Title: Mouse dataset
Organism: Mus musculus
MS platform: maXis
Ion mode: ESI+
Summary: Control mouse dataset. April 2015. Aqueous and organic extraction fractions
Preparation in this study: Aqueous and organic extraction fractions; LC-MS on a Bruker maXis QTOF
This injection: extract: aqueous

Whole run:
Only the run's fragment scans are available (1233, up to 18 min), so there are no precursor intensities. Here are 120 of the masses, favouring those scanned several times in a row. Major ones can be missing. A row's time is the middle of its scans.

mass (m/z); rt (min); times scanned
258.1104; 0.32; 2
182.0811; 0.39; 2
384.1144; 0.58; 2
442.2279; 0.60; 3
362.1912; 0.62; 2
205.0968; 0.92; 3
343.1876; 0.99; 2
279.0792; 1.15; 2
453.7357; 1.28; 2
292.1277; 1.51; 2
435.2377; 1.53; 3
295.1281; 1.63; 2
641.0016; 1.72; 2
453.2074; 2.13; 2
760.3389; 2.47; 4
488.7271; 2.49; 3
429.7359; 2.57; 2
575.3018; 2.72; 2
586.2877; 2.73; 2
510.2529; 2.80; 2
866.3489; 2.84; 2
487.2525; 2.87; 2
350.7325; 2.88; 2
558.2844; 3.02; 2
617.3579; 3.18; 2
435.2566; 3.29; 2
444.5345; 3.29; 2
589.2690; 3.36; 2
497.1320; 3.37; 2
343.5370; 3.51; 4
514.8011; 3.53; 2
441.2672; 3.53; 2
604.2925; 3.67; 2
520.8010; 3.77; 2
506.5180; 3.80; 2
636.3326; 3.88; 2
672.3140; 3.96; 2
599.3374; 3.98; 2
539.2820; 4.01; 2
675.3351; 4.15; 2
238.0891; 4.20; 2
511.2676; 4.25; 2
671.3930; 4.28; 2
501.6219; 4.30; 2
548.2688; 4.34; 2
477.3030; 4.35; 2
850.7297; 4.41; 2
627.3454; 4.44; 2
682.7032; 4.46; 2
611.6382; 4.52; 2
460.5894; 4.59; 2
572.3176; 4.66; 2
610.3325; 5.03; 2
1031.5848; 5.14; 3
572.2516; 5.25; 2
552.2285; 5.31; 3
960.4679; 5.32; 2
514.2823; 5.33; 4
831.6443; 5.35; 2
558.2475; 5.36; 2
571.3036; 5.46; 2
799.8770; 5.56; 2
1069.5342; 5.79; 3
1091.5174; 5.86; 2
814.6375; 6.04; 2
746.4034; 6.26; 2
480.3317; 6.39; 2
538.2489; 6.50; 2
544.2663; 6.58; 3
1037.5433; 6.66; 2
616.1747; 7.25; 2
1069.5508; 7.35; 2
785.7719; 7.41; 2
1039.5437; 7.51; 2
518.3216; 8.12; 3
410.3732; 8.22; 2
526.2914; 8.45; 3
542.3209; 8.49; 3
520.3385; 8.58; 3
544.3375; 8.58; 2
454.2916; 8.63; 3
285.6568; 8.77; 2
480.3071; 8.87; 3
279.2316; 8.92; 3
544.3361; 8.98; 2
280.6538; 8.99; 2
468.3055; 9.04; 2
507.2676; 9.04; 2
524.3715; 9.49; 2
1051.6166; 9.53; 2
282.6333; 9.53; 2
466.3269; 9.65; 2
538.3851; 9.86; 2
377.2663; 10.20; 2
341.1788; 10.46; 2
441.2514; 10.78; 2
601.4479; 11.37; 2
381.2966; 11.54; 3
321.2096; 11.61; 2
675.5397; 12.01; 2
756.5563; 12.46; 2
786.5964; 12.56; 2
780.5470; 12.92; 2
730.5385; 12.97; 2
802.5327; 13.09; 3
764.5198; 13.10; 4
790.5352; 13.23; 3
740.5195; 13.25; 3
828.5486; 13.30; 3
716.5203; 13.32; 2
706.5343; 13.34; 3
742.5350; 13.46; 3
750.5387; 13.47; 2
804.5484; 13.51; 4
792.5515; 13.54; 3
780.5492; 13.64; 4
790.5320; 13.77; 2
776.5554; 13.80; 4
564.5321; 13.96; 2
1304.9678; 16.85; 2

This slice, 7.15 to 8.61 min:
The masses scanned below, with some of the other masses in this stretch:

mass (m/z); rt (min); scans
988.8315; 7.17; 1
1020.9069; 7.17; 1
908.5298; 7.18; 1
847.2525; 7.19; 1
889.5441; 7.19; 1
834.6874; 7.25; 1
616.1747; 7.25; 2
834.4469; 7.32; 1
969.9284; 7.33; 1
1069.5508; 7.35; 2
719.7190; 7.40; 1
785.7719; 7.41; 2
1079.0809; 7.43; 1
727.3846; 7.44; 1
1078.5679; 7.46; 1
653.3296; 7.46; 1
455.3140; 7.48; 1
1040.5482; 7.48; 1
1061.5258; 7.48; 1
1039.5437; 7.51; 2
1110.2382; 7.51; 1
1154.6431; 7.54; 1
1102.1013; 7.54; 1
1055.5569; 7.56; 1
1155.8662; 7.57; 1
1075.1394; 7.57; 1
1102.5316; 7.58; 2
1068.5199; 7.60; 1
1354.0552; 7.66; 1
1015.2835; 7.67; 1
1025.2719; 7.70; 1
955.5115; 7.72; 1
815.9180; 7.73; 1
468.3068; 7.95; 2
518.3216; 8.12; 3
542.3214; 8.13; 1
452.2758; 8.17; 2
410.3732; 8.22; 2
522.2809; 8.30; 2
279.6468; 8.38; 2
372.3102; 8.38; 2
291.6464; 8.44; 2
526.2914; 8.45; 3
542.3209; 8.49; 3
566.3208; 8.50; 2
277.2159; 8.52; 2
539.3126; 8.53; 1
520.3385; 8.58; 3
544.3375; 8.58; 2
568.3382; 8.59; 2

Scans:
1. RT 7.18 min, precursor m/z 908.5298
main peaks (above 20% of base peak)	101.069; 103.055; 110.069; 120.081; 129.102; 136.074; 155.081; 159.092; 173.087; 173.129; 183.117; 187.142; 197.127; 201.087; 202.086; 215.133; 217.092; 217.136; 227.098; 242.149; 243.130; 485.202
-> Fragments with one fitting formula: 101.069 C4H9N2O+.

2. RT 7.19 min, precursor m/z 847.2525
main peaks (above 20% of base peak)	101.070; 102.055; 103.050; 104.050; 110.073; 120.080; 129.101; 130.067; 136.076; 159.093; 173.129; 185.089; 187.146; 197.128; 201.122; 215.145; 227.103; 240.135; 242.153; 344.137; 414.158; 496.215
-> Fragments with one fitting formula: 104.050 C7H6N+, 102.055 C4H8NO2+, 101.070 C4H9N2O+.

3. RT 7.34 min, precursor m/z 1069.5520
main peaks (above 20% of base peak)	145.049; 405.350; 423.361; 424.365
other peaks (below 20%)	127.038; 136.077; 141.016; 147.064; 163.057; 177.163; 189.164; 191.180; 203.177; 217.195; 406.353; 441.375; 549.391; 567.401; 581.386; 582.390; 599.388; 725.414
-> Tentatively Soyasaponin bg, CC1=C(O)C(=O)CC(OC2CC(C)(C)CC3C4=CCC5C6(C)CCC(OC7OC(C(=O)O)C(O)C(O)C7OC7OC(CO)C(O)C(O)C7OC7OC(C)C(O)C(O)C7O)C(C)(CO)C6CCC5(C)C4(C)CCC23C)O1 or a related isomer (C54H84O21, [M+H]+).
Assigned peaks:
127.038 C6H7O3+
141.016 C6H5O4+
145.049 C6H9O4+
147.064 C6H11O4+
177.163 C13H21+
189.164 C14H21+
191.180 C14H23+
203.177 C15H23+
217.195 C16H25+
405.350 C30H45+
423.361 C30H47O+
441.375 C30H49O2+
599.388 C36H55O7+

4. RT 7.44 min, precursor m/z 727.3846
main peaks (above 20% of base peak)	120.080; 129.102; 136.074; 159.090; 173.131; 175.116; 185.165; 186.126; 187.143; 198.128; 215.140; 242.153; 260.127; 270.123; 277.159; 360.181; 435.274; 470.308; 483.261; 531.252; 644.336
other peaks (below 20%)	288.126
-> Unassigned.

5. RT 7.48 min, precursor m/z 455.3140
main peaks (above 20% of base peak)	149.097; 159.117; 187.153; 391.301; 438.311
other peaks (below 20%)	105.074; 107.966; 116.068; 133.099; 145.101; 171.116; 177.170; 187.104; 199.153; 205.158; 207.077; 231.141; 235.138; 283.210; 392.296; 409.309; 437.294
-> Ion formula probably C29H43O4+. This scan alone may not settle the call. Some main peaks are unassigned, so the spectrum may be mixed.

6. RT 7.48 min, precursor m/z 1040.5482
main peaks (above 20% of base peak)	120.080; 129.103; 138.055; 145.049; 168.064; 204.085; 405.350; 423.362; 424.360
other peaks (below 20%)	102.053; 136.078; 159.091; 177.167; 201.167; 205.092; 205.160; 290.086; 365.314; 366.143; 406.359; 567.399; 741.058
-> Fragments with one fitting formula: 102.053 C4H8NO2+.

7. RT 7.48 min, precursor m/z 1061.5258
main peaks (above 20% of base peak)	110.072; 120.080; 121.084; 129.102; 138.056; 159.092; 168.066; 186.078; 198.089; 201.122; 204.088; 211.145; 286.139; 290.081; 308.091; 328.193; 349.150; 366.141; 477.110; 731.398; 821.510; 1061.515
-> Fragments with one fitting formula: 121.084 C5H13O3+.

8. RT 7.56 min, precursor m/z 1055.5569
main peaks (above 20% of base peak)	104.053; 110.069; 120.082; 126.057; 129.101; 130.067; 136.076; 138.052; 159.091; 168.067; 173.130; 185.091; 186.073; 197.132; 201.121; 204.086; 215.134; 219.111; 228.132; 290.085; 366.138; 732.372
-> Unassigned.

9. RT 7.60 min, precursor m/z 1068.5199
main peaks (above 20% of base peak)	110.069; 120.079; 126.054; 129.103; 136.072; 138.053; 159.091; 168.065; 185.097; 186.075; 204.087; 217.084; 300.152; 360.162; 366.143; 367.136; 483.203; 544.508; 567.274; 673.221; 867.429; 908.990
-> Tentatively Angiotensin ii, CCC(C)C(NC(=O)C(Cc1ccc(O)cc1)NC(=O)C(NC(=O)C(CCCNC(=N)N)NC(=O)C(N)CC(=O)O)C(C)C)C(=O)NC(Cc1cnc[nH]1)C(=O)N1CCCC1C(=O)NC(Cc1ccccc1)C(=O)O or a related isomer (C50H71N13O12, [M+Na]+).
Assigned peaks:
126.054 C6H8NO2+
159.091 C10H11N2+
168.065 C8H10NO3+

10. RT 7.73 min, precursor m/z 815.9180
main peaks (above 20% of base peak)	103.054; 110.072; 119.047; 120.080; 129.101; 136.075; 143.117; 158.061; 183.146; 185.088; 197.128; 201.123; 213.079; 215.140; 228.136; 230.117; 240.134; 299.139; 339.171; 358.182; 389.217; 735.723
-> Not annotated.

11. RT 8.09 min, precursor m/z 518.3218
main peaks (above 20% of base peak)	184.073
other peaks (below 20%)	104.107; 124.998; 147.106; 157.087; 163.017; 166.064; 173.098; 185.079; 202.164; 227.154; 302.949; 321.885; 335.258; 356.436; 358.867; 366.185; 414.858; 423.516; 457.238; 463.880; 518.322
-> Likely formula C26H48NO7P ([M+H]+, ion C26H49NO7P+).
Assigned peaks:
104.107 C5H14NO+
124.998 C2H6O4P+
166.064 C12H8N+
184.073 C5H15NO4P+
185.079 C9H13O4+
335.258 C21H35O3+
518.322 precursor

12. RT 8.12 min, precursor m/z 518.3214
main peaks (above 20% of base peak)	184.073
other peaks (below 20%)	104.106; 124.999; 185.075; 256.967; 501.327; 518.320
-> Level 3: LPC 18:3 | C26H48NO7P | [M+H]+. Double-bond position and branching are not determined.
Assigned peaks:
104.106 C5H14NO+
124.999 C2H6O4P+
518.320 precursor

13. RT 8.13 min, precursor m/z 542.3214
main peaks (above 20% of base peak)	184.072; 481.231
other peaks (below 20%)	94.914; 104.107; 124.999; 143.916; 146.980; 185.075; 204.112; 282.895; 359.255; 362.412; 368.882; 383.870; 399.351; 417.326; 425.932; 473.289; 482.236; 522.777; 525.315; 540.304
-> Likely the lipid LPC 20:5 (C28H48NO7P, [M+H]+).
Assigned peaks:
104.107 C5H14NO+
124.999 C2H6O4P+
184.072 C5H15NO4P+
359.255 C23H35O3+

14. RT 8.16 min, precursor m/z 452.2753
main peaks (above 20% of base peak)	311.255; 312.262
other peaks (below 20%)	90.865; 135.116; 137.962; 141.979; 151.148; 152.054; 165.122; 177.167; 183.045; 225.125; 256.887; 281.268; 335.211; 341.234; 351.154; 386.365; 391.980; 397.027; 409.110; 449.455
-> Fragments are those of a lysophosphatidylethanolamine. Mass fits LPE 16:1, C21H42NO7P, as [M+H]+. The chain is known only by its carbons and double bonds.
Assigned peaks:
135.116 C10H15+
151.148 C11H19+
183.045 C12H7O2+
311.255 C19H35O3+
351.154 C15H28O7P+

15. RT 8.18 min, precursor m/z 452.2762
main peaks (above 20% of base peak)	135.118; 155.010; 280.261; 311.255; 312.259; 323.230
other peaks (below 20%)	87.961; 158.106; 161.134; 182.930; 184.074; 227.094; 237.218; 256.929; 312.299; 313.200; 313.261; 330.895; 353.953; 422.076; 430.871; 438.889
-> Ion formula probably C21H43NO7P+. Likely class: Glycerophospholipids.
Assigned peaks:
237.218 C16H29O+
280.261 C18H34NO+
311.255 C19H35O3+

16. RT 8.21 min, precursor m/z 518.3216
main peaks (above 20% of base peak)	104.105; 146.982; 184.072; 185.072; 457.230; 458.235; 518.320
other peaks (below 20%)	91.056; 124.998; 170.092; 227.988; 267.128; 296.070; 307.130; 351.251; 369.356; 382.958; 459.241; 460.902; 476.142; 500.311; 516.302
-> Ion formula probably C26H49NO7P+. Some main peaks are unassigned, so the spectrum may be mixed.

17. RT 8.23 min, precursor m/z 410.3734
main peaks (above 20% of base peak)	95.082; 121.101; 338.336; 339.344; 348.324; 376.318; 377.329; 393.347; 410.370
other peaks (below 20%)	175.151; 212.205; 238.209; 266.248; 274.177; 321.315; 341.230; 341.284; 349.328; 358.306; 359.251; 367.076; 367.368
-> Precursor loses NH3 to 393.347, HNCO to 367.368. Fragments with one fitting formula: 121.101 C9H13+.

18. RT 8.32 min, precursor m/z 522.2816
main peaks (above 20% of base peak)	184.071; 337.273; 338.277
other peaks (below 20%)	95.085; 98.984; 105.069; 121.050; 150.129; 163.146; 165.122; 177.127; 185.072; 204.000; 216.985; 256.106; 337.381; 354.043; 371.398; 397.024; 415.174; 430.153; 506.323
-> Tentatively the lipid LPS 18:2 (C24H44NO9P, [M+H]+).
Assigned peaks:
95.085 C7H11+
98.984 H4O4P+
105.069 C8H9+
121.050 C4H9O4+
163.146 C12H19+
177.127 C12H17O+
184.071 C5H15NO4P+
337.273 C21H37O3+

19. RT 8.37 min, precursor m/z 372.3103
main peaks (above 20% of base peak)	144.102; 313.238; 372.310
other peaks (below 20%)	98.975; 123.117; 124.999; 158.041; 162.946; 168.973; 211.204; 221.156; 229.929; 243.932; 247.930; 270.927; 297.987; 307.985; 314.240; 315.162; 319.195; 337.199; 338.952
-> Ion formula probably C21H42NO4+.

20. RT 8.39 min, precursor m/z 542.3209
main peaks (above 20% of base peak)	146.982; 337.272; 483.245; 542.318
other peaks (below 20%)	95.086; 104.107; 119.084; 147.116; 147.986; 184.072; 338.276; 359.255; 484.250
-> Likely formula C26H50NO7P ([M+Na]+, ion C26H50NNaO7P+).
Assigned peaks:
104.107 C5H14NO+
146.982 C2H5NaO4P+
147.116 C11H15+
483.245 C23H41NaO7P+
542.318 precursor

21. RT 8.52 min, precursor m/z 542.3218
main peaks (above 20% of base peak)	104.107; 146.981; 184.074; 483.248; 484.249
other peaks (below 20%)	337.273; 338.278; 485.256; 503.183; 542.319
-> Likely formula C26H50NO7P ([M+Na]+, ion C26H50NNaO7P+).
Assigned peaks:
104.107 C5H14NO+
146.981 C2H5NaO4P+
483.248 C23H41NaO7P+

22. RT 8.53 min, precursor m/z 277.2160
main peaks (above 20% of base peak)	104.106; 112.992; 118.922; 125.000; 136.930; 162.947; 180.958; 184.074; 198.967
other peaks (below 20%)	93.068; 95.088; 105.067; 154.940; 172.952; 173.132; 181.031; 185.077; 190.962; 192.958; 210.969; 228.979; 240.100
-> No confident match or formula.

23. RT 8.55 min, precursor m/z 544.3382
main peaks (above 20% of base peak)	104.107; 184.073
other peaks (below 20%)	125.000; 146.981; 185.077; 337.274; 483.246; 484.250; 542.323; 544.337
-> Likely the lipid LPC 20:4 (C28H50NO7P, [M+H]+).
Assigned peaks:
104.107 C5H14NO+
125.000 C2H6O4P+
544.337 precursor

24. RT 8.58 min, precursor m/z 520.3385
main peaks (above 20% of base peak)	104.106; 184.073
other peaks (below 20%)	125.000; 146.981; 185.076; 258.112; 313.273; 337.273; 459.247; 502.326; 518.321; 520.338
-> Tentatively the lipid LPC 18:2 (C26H50NO7P, [M+H]+).
Assigned peaks:
104.106 C5H14NO+
125.000 C2H6O4P+
313.273 C19H37O3+
337.273 C21H37O3+
502.326 C26H49NO6P+
520.338 precursor

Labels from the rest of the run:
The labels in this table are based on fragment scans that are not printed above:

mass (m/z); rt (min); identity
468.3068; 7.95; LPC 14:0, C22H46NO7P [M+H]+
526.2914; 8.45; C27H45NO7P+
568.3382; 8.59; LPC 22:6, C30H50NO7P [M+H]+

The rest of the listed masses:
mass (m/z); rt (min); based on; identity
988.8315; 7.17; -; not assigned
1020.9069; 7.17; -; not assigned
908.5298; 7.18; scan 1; not assigned
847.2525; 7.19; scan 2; not assigned
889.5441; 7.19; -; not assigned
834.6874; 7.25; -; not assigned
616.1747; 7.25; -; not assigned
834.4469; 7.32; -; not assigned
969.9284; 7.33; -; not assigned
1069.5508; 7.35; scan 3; tentatively Soyasaponin bg or an isomer, C54H84O21 [M+H]+
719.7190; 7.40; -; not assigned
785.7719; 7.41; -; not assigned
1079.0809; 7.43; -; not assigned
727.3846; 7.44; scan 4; not assigned
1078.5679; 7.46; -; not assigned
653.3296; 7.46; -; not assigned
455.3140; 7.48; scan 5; tentatively C29H43O4+ (the spectrum may be mixed)
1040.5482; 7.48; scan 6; not assigned
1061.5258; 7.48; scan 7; not assigned
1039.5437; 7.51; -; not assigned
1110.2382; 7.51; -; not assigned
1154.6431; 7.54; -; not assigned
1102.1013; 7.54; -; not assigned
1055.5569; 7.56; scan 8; not assigned
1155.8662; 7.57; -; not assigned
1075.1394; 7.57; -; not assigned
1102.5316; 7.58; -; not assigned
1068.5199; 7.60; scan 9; tentatively Angiotensin ii or an isomer, C50H71N13O12 [M+Na]+
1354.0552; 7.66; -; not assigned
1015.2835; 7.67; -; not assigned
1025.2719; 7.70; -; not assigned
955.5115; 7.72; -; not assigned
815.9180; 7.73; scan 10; not assigned
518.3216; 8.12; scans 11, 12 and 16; LPC 18:3, C26H48NO7P [M+H]+
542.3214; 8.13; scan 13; likely LPC 20:5, C28H48NO7P [M+H]+
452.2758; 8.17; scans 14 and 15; LPE 16:1, C21H42NO7P [M+H]+
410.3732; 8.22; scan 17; not assigned
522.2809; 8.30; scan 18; tentatively LPS 18:2, C24H44NO9P [M+H]+
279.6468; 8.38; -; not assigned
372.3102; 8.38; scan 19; tentatively C21H42NO4+
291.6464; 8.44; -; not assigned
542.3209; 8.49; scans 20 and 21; probably C26H50NO7P [M+Na]+
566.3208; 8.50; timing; probably [M+Na]+ of the molecule that gives 544.3375 (likely LPC 20:4)
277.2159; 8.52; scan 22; not assigned
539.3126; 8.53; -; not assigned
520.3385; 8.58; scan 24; tentatively LPC 18:2, C26H50NO7P [M+H]+
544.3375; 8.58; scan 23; likely LPC 20:4, C28H50NO7P [M+H]+

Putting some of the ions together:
- At 8.58 min, 2 masses probably come from one molecule, likely LPC 20:4 (C28H50NO7P): 544.3375 [M+H]+ and 566.3208 [M+Na]+.